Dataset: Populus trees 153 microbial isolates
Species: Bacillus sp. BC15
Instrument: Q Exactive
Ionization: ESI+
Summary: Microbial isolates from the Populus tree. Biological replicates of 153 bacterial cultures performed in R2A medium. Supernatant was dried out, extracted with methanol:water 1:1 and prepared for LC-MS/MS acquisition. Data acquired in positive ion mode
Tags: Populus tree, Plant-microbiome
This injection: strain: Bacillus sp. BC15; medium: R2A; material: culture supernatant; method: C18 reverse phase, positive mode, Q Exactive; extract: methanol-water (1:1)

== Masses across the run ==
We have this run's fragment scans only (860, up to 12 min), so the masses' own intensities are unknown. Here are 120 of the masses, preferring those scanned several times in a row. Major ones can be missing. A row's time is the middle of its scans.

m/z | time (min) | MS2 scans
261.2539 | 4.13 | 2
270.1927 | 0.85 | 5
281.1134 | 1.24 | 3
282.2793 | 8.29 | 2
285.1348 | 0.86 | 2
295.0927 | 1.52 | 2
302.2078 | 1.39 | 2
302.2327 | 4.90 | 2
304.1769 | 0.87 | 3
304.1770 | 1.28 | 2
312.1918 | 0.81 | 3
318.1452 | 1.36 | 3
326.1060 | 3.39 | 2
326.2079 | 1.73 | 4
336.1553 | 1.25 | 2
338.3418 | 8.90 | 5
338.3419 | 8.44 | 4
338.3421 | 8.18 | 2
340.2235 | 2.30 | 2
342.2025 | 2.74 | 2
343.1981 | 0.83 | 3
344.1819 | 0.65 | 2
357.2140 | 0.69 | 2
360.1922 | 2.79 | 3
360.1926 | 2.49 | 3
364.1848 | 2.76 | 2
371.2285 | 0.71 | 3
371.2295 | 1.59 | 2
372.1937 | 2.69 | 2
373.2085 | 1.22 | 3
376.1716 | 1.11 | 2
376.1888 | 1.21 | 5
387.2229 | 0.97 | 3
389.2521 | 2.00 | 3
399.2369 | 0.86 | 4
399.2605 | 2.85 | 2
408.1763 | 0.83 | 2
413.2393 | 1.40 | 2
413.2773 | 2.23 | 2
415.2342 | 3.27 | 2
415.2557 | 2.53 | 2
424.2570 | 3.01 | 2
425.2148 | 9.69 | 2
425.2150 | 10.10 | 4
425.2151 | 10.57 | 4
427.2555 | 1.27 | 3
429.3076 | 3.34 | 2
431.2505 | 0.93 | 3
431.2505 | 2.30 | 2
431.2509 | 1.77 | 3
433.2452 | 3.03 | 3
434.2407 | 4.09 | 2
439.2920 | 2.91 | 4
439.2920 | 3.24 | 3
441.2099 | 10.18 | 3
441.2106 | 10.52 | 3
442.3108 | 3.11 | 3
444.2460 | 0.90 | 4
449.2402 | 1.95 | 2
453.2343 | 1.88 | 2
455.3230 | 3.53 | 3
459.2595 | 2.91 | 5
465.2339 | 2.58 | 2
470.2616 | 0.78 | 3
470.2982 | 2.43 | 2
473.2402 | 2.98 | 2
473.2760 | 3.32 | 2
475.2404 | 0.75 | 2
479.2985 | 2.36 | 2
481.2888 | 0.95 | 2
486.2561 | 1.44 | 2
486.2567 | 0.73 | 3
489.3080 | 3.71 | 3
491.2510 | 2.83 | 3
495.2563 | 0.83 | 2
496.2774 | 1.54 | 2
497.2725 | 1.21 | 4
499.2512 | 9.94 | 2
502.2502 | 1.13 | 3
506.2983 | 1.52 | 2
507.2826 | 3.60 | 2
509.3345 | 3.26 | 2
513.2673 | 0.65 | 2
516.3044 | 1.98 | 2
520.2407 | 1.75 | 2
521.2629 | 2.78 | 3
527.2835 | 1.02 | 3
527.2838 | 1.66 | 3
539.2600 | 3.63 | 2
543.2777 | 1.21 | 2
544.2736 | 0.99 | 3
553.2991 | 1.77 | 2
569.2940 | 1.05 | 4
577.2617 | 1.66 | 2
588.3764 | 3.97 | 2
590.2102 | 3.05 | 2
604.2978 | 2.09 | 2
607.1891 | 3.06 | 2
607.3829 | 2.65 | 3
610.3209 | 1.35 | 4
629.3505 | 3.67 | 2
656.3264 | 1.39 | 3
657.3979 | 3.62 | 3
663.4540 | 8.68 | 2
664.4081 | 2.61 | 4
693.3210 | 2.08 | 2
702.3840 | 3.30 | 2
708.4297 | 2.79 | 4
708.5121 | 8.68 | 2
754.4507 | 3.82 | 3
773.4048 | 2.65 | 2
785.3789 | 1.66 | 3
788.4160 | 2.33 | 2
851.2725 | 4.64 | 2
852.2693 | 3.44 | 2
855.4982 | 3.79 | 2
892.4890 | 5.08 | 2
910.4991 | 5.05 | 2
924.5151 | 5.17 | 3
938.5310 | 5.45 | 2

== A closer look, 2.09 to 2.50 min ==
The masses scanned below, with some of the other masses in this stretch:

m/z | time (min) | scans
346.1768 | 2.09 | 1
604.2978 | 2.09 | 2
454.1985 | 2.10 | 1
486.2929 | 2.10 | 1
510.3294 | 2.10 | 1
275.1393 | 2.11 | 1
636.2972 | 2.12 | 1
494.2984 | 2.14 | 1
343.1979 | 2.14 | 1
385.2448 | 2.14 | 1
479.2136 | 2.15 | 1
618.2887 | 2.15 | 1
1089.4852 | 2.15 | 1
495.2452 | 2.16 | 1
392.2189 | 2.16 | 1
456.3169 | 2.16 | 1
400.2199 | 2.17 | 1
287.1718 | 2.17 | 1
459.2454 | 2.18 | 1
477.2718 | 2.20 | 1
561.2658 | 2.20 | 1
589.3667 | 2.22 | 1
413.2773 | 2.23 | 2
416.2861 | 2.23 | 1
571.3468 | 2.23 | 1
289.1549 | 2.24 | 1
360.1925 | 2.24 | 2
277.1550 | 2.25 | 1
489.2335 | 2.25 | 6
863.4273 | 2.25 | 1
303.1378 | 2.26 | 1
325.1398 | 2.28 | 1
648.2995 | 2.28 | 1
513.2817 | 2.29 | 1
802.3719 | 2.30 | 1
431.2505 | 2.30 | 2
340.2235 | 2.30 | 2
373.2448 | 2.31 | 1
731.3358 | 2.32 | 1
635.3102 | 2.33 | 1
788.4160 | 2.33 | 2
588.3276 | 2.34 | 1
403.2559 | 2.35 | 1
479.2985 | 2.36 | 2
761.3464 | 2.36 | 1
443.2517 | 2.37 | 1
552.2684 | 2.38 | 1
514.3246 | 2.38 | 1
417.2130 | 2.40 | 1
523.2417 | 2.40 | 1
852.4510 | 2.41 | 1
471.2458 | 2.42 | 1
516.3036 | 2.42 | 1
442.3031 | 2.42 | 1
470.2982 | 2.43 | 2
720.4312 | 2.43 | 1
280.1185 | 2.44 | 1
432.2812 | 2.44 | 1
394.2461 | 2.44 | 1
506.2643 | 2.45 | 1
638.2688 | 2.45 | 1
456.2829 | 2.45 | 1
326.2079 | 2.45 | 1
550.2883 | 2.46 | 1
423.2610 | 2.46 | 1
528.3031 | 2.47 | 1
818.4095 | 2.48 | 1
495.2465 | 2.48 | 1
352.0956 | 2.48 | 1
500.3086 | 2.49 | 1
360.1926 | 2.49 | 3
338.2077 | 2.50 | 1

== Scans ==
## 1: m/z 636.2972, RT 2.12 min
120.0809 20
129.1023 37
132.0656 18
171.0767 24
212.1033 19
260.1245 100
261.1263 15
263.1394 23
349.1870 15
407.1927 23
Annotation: Likely formula C28H41N7O10 ([M+H]+, ion C28H42N7O10+).
Annotated peaks:
  263.1394: C14H19N2O3+
  260.1245: C10H18N3O5+
  212.1033: C9H14N3O3+
  171.0767: C7H11N2O3+
  132.0656: C5H10NO3+

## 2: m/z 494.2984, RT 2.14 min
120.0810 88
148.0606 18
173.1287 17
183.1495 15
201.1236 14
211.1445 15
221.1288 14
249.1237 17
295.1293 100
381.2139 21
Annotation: Low-mass fragments fit 173.1287 C8H17N2O2+, 148.0606 C5H10NO4+. Formula candidates: C24H40N5O6+, score 0.10. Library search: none.

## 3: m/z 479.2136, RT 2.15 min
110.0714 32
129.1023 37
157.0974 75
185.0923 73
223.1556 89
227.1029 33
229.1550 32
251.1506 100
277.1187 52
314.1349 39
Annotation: Likely formula C22H30N4O8 ([M+H]+, ion C22H31N4O8+).
Annotated peaks:
  314.1349: C13H20N3O6+
  277.1187: C14H17N2O4+
  251.1506: C12H19N4O2+
  229.1550: C11H21N2O3+
  227.1029: C10H15N2O4+
  223.1556: C11H19N4O+
  185.0923: C8H13N2O3+
  157.0974: C7H13N2O2+
  110.0714: C5H8N3+

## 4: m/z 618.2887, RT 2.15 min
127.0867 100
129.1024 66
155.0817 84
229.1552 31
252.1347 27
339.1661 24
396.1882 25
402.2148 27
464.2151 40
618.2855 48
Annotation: Ion formula C28H40N7O9+; adduct and structure open. Another ion of the same compound would help confirm this.
Annotated peaks:
  618.2855: precursor
  464.2151: C21H30N5O7+
  402.2148: C20H28N5O4+
  396.1882: C17H26N5O6+
  252.1347: C12H18N3O3+
  229.1552: C11H21N2O3+
  155.0817: C7H11N2O2+
  127.0867: C6H11N2O+

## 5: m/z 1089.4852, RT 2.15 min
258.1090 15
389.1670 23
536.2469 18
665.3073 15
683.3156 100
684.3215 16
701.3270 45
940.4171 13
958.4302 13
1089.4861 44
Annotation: No confident formula. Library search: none.

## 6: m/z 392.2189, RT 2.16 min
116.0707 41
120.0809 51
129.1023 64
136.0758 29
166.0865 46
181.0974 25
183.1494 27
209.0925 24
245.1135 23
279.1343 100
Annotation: Likely formula C20H29N3O5 ([M+H]+, ion C20H30N3O5+).
Annotated peaks:
  279.1343: C14H19N2O4+
  245.1135: C10H17N2O5+
  209.0925: C10H13N2O3+
  183.1494: C10H19N2O+
  181.0974: C9H13N2O2+
  166.0865: C9H12NO2+
  136.0758: C8H10NO+
  116.0707: C5H10NO2+

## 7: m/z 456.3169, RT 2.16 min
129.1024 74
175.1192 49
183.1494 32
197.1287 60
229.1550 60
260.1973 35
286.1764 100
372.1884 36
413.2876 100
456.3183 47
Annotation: No confident formula. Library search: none.

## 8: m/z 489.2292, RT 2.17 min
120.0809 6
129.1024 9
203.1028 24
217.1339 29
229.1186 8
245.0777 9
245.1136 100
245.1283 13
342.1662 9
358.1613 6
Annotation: No confident formula. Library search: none.

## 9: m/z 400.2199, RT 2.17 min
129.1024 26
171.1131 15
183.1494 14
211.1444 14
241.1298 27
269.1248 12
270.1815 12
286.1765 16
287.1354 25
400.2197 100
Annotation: Low-mass fragments fit 171.1131 C8H15N2O2+. Formula candidates: C17H30N5O6+, score 0.09. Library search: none.

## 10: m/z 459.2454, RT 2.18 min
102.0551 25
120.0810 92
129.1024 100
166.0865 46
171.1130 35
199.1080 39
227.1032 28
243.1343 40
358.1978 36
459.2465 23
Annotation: Tentative composition C20H35N4O8+. Another ion of the same compound would help confirm this.
Annotated peaks:
  459.2465: precursor
  358.1978: C16H28N3O6+
  243.1343: C11H19N2O4+
  227.1032: C10H15N2O4+
  199.1080: C9H15N2O3+
  171.1130: C8H15N2O2+
  166.0865: C9H12NO2+
  102.0551: C4H8NO2+

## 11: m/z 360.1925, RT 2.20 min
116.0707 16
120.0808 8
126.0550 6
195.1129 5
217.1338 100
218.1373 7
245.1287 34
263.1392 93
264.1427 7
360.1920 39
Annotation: Tentatively Pro-Pro-Phe, O=C(O)C(Cc1ccccc1)NC(=O)C1CCCN1C(=O)C1CCCN1 or a related isomer (C19H25N3O4, [M+H]+). Class: Polypeptides.
Annotated peaks:
  360.1920: precursor
  263.1392: C14H19N2O3+ (C5H7NO lost)
  245.1287: C14H17N2O2+
  217.1338: C13H17N2O+
  195.1129: C10H15N2O2+
  126.0550: C6H8NO2+
  116.0707: C5H10NO2+

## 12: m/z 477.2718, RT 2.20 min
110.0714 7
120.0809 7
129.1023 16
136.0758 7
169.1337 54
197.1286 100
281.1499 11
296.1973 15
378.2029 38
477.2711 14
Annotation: Tentative composition C24H37N4O6+.
Annotated peaks:
  477.2711: precursor
  378.2029: C19H28N3O5+ (C5H9NO lost)
  296.1973: C15H26N3O3+
  281.1499: C14H21N2O4+
  197.1286: C10H17N2O2+
  169.1337: C9H17N2O+
  136.0758: C8H10NO+
  110.0714: C5H8N3+

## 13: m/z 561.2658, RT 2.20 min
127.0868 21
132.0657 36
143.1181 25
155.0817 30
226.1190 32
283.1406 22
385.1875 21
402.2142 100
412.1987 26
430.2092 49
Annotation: Likely formula C26H36N6O8 ([M+H]+, ion C26H37N6O8+). Class: Polypeptides.
Annotated peaks:
  430.2092: C21H28N5O5+
  412.1987: C21H26N5O4+
  283.1406: C12H19N4O4+
  226.1190: C10H16N3O3+
  155.0817: C7H11N2O2+
  143.1181: C7H15N2O+
  132.0657: C5H10NO3+
  127.0868: C6H11N2O+

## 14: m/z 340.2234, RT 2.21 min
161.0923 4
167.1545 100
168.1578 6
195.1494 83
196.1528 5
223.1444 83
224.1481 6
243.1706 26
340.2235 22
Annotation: Tentative composition C17H30N3O4+.
Annotated peaks:
  340.2235: precursor
  243.1706: C12H23N2O3+ (C5H7NO lost)
  223.1444: C12H19N2O2+
  195.1494: C11H19N2O+
  167.1545: C10H19N2+
  161.0923: C6H13N2O3+

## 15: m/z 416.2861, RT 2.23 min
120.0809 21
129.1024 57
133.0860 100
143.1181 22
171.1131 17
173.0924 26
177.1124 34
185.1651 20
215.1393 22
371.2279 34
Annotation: Tentative composition C18H42NO9+. A better scan would help confirm this. Much of the strong signal is not assigned to this ion.

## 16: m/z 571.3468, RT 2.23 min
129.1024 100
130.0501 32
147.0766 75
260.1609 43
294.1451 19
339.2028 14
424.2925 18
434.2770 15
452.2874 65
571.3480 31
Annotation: Likely formula C26H46N6O8 ([M+H]+, ion C26H47N6O8+). Class: Macrolactams. A better scan would help confirm this.
Annotated peaks:
  571.3480: precursor
  452.2874: C22H38N5O5+
  294.1451: C14H20N3O4+
  260.1609: C11H22N3O4+
  147.0766: C5H11N2O3+
  130.0501: C5H8NO3+

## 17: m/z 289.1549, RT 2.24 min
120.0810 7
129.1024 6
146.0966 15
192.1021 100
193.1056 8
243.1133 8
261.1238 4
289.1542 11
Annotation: Tentative composition C16H21N2O3+. A better scan would help confirm this.
Annotated peaks:
  289.1542: precursor
  261.1238: C14H17N2O3+ (C2H4 lost)
  243.1133: C14H15N2O2+ (C2H6O lost)
  192.1021: C11H14NO2+ (C5H7NO lost)
  146.0966: C10H12N+

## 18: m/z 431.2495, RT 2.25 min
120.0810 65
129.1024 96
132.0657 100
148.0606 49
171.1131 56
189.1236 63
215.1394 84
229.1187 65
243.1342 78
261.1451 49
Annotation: Likely formula C19H34N4O7 ([M+H]+, ion C19H35N4O7+). A better scan would help confirm this.
Annotated peaks:
  261.1451: C11H21N2O5+
  243.1342: C11H19N2O4+
  229.1187: C10H17N2O4+
  215.1394: C10H19N2O3+
  189.1236: C8H17N2O3+
  171.1131: C8H15N2O2+
  148.0606: C5H10NO4+
  132.0657: C5H10NO3+

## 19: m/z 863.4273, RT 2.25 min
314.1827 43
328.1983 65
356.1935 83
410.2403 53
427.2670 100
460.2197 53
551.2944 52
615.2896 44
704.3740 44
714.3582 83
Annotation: No confident formula. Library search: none.

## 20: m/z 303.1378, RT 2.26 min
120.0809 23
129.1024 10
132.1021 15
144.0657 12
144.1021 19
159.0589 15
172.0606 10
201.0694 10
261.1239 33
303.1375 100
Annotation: Tentative composition C13H23N2O4S+. Another ion of the same compound would help confirm this.
Annotated peaks:
  303.1375: precursor
  201.0694: C8H13N2O2S+
  172.0606: C7H10NO4+
  159.0589: C6H11N2OS+
  144.1021: C7H14NO2+
  144.0657: C6H10NO3+
  132.1021: C6H14NO2+

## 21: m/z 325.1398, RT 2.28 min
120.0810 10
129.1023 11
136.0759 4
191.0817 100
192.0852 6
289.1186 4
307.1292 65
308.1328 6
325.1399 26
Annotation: Tentatively Quinoxalinedione + 2Methyl +, Cc1cc2[nH]c(=O)c(=O)n(CC(O)C(O)C(O)CO)c2cc1C (C15H20N2O6, [M+H]+). Class: Diazanaphthalenes.
Annotated peaks:
  325.1399: precursor
  307.1292: C15H19N2O5+ (H2O lost)
  289.1186: C15H17N2O4+ (2 H2O lost)
  191.0817: C10H11N2O2+
  136.0759: C8H10NO+
Chance of each structure for C15H20N2O6 [M+H]+:
  Quinoxalinedione + 2Methyl +, Cc1cc2[nH]c(=O)c(=O)n(CC(O)C(O)C(O)CO)c2cc1C: 0.55
  CC1NC(=O)c2ccccc2N(CC(O)C(O)C(O)CO)C1=O: 0.04
  Cc1cc2[nH]c(=O)c(=O)[nH]c2c(CC(O)C(O)C(O)CO)c1C: 0.04
  not listed: 0.37

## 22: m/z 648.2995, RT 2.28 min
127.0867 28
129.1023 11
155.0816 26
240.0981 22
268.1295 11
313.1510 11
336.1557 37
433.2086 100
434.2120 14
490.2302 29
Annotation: Tentative composition C29H42N7O10+. A better scan would help confirm this.
Annotated peaks:
  490.2302: C23H32N5O7+
  313.1510: C13H21N4O5+
  268.1295: C12H18N3O4+
  240.0981: C10H14N3O4+
  155.0816: C7H11N2O2+
  127.0867: C6H11N2O+

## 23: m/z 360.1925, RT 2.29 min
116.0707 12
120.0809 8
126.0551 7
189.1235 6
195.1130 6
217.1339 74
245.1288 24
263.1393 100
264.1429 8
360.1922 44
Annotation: Tentatively Pro-Pro-Phe, O=C(O)C(Cc1ccccc1)NC(=O)C1CCCN1C(=O)C1CCCN1 or a related isomer (C19H25N3O4, [M+H]+). Class: Polypeptides.
Annotated peaks:
  360.1922: precursor
  263.1393: C14H19N2O3+ (C5H7NO lost)
  245.1288: C14H17N2O2+
  217.1339: C13H17N2O+
  195.1130: C10H15N2O2+
  189.1235: C8H17N2O3+
  126.0551: C6H8NO2+
  116.0707: C5H10NO2+

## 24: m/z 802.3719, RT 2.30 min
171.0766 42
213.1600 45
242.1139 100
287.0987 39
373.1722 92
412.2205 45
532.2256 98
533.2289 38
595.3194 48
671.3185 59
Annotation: Low-mass fragments fit 171.0766 C7H11N2O3+. No confident formula. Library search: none.

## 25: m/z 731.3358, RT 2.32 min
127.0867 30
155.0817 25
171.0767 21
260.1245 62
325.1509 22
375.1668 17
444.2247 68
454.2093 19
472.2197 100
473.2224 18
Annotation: Tentative composition C33H47N8O11+. Another ion of the same compound would help confirm this.
Annotated peaks:
  325.1509: C14H21N4O5+
  260.1245: C10H18N3O5+
  171.0767: C7H11N2O3+
  155.0817: C7H11N2O2+
  127.0867: C6H11N2O+

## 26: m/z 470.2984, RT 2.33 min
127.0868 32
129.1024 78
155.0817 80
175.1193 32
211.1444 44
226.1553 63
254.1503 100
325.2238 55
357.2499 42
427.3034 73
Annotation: Likely formula C22H39N5O6 ([M+H]+, ion C22H40N5O6+).
Annotated peaks:
  357.2499: C17H33N4O4+
  325.2238: C16H29N4O3+
  254.1503: C12H20N3O3+
  226.1553: C11H20N3O2+
  211.1444: C11H19N2O2+
  175.1193: C6H15N4O2+
  155.0817: C7H11N2O2+
  127.0868: C6H11N2O+
Chance of each structure for C22H39N5O6 [M+H]+:
  CC(C)C(NC(=O)C(NC(=O)C(NC(=O)C1CCCN1C(=O)CN)C(C)C)C(C)C)C(=O)O (in silico): 0.12
  not listed: 0.88

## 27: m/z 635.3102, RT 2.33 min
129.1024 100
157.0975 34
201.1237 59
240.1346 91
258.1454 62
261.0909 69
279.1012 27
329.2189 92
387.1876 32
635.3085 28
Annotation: Low-mass fragments fit 157.0975 C7H13N2O2+. No confident formula. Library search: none.

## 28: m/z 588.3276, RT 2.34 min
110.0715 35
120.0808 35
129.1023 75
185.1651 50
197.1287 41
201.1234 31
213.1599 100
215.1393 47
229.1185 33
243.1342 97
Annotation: Low-mass fragments fit 110.0715 C5H8N3+. Possible markers: 110.0715 (histidine immonium). Formula candidates: C31H46N3O8+, score 0.42. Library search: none.

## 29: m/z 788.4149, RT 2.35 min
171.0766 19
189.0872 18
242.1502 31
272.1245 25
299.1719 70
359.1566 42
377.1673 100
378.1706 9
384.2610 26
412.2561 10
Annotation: Low-mass fragments fit 171.0766 C7H11N2O3+. No confident formula. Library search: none.

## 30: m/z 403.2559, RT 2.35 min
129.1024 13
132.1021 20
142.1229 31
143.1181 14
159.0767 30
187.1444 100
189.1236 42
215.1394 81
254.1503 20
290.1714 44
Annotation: Likely formula C18H34N4O6 ([M+H]+, ion C18H35N4O6+).
Annotated peaks:
  290.1714: C12H24N3O5+
  254.1503: C12H20N3O3+
  215.1394: C10H19N2O3+
  189.1236: C8H17N2O3+
  187.1444: C9H19N2O2+
  159.0767: C6H11N2O3+
  143.1181: C7H15N2O+
  142.1229: C8H16NO+
  132.1021: C6H14NO2+

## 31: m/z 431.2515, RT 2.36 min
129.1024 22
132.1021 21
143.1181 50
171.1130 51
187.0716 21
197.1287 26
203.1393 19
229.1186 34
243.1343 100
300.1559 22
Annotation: Likely formula C19H34N4O7 ([M+H]+, ion C19H35N4O7+).
Annotated peaks:
  300.1559: C13H22N3O5+
  243.1343: C11H19N2O4+
  229.1186: C10H17N2O4+
  203.1393: C9H19N2O3+
  197.1287: C10H17N2O2+
  187.0716: C7H11N2O4+
  171.1130: C8H15N2O2+
  143.1181: C7H15N2O+
  132.1021: C6H14NO2+

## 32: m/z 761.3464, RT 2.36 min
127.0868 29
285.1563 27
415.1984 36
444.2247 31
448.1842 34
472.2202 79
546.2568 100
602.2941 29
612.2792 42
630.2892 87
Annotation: Low-mass fragments fit 127.0868 C6H11N2O+. No confident formula. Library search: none.

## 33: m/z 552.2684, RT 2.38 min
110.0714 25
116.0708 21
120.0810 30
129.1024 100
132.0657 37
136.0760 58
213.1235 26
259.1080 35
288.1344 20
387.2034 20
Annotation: Low-mass fragments fit 136.0760 C8H10NO+, 132.0657 C5H10NO3+, 116.0708 C5H10NO2+, 110.0714 C5H8N3+. Possible markers: 136.0760 (tyrosine immonium), 110.0714 (histidine immonium). No confident formula. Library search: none.

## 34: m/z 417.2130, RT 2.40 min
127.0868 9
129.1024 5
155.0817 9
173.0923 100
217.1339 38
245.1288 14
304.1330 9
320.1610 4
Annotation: Tentatively O=C(O)CNC(=O)C1CCCN1C(=O)C(Cc1ccccc1)NC(=O)C1CCCN1 or a related isomer (C21H28N4O5, [M+H]+).
Annotated peaks:
  320.1610: C16H22N3O4+ (C5H7NO lost)
  304.1330: C20H18NO2+
  245.1288: C14H17N2O2+
  217.1339: C13H17N2O+
  173.0923: C7H13N2O3+
  155.0817: C7H11N2O2+
  127.0868: C6H11N2O+

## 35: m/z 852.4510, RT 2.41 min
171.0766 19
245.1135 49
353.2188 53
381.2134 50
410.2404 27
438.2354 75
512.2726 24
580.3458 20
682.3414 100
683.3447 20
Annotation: Likely formula C38H61N9O13 ([M+H]+, ion C38H62N9O13+).
Annotated peaks:
  245.1135: C10H17N2O5+
  171.0766: C7H11N2O3+

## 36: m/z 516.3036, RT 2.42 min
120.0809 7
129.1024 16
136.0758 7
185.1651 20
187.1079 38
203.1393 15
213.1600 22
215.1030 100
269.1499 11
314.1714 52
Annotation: Likely formula C23H41N5O8 ([M+H]+, ion C23H42N5O8+).
Annotated peaks:
  314.1714: C14H24N3O5+
  269.1499: C13H21N2O4+
  215.1030: C9H15N2O4+
  213.1600: C11H21N2O2+
  203.1393: C9H19N2O3+
  187.1079: C8H15N2O3+
  185.1651: C10H21N2O+
  136.0758: C8H10NO+

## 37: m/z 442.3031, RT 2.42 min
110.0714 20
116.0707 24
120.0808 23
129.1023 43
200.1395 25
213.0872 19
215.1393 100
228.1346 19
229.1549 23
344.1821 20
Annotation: Low-mass fragments fit 116.0707 C5H10NO2+, 110.0714 C5H8N3+. Possible markers: 110.0714 (histidine immonium). Formula candidates: C21H40N5O5+, score 0.21. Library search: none.

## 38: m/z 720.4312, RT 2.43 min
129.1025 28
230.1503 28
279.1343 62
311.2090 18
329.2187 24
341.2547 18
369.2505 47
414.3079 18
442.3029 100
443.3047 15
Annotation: Likely formula C35H57N7O9 ([M+H]+, ion C35H58N7O9+).
Annotated peaks:
  414.3079: C20H40N5O4+
  369.2505: C18H33N4O4+
  341.2547: C17H33N4O3+
  329.2187: C15H29N4O4+
  311.2090: C15H27N4O3+
  279.1343: C14H19N2O4+
  230.1503: C10H20N3O3+

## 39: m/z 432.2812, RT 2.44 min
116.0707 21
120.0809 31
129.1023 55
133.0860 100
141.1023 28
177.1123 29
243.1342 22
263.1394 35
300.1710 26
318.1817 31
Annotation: Ion formula C18H42NO10+; adduct and structure open. A better scan would help confirm this. Much of the strong signal is not assigned to this ion.

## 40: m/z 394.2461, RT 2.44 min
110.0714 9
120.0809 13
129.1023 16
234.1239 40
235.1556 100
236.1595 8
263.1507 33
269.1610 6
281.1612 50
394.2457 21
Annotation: Low-mass fragments fit 110.0714 C5H8N3+. Formula candidates: C19H32N5O4+, score 0.45. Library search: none.

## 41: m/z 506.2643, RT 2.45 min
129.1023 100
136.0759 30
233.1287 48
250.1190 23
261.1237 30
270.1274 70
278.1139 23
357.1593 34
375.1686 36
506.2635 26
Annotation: Low-mass fragments fit 136.0759 C8H10NO+. Possible markers: 136.0759 (tyrosine immonium). No confident formula. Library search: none.

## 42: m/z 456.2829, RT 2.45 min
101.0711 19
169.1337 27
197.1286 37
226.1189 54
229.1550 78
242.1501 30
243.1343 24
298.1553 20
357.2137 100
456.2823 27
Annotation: Likely formula C21H37N5O6 ([M+H]+, ion C21H38N5O6+).
Annotated peaks:
  456.2823: precursor
  357.2137: C16H29N4O5+ (C5H9NO lost)
  243.1343: C11H19N2O4+
  242.1501: C11H20N3O3+
  229.1550: C11H21N2O3+
  226.1189: C10H16N3O3+
  197.1286: C10H17N2O2+
  169.1337: C9H17N2O+
  101.0711: C4H9N2O+

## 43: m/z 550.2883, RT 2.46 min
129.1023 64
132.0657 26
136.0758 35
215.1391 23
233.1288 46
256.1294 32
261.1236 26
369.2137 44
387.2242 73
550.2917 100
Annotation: Low-mass fragments fit 136.0758 C8H10NO+, 132.0657 C5H10NO3+. Possible markers: 136.0758 (tyrosine immonium). No confident formula. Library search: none.

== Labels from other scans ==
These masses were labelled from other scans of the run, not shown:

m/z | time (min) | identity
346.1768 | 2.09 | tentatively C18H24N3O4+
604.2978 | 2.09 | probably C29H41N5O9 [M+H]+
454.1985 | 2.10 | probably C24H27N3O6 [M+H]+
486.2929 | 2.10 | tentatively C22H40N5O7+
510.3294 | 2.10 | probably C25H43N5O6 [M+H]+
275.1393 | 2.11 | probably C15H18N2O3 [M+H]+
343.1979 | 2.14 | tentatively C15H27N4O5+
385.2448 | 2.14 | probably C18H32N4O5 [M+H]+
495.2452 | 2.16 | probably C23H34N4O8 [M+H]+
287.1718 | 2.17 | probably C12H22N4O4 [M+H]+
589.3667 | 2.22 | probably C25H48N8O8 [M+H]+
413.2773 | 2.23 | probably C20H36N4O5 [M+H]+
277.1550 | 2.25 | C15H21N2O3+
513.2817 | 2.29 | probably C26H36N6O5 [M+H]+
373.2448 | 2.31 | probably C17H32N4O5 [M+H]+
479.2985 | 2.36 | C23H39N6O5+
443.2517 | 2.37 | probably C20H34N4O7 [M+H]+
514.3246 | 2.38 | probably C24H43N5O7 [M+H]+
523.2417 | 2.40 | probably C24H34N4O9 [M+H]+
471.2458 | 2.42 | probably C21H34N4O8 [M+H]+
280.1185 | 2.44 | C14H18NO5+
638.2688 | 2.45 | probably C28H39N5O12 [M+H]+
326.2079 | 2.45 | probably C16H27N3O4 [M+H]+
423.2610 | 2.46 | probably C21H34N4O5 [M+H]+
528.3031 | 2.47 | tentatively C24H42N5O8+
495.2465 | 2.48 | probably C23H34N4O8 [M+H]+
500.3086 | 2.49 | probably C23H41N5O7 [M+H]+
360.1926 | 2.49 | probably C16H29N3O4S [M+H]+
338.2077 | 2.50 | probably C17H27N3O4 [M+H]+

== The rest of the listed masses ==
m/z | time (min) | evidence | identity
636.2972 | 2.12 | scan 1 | probably C28H41N7O10 [M+H]+
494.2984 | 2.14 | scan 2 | not assigned
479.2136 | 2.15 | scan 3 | probably C22H30N4O8 [M+H]+
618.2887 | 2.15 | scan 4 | probably C28H40N7O9+
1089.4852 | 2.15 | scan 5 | not assigned
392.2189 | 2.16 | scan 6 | probably C20H29N3O5 [M+H]+
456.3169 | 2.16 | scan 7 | not assigned
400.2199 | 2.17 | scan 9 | not assigned
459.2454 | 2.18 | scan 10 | tentatively C20H35N4O8+
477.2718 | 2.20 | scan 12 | tentatively C24H37N4O6+
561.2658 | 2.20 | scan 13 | probably C26H36N6O8 [M+H]+
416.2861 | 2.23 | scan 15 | tentatively C18H42NO9+ (the spectrum may be mixed)
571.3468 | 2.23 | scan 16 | probably C26H46N6O8 [M+H]+
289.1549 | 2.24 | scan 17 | tentatively C16H21N2O3+
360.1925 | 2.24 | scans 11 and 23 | tentatively Pro-Pro-Phe or an isomer, C19H25N3O4 [M+H]+
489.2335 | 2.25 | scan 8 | not assigned
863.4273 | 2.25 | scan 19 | not assigned
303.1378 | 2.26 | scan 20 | tentatively C13H23N2O4S+
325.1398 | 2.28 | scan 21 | tentatively Quinoxalinedione + 2Methyl +, C15H20N2O6 [M+H]+
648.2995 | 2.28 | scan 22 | tentatively C29H42N7O10+
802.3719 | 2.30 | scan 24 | not assigned
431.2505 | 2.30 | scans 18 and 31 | probably C19H34N4O7 [M+H]+
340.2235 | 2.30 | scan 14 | tentatively C17H30N3O4+
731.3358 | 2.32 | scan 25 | tentatively C33H47N8O11+
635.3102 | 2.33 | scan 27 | not assigned
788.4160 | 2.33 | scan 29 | not assigned
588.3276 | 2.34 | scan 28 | not assigned
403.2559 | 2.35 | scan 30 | probably C18H34N4O6 [M+H]+
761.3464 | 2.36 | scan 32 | not assigned
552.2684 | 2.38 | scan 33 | not assigned
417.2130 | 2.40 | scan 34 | tentatively O=C(O)CNC(=O)C1CCCN1C(=O)C(Cc1ccccc1)NC(=O)C1CCCN1 or an isomer, C21H28N4O5 [M+H]+
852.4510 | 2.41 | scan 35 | probably C38H61N9O13 [M+H]+
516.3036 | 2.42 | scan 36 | probably C23H41N5O8 [M+H]+
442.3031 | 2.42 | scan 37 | not assigned
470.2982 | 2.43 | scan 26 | probably C22H39N5O6 [M+H]+
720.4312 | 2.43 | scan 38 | probably C35H57N7O9 [M+H]+
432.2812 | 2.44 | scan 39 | probably C18H42NO10+ (the spectrum may be mixed)
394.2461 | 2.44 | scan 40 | not assigned
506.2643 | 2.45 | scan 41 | not assigned
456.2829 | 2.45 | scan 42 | probably C21H37N5O6 [M+H]+
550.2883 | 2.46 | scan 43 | not assigned
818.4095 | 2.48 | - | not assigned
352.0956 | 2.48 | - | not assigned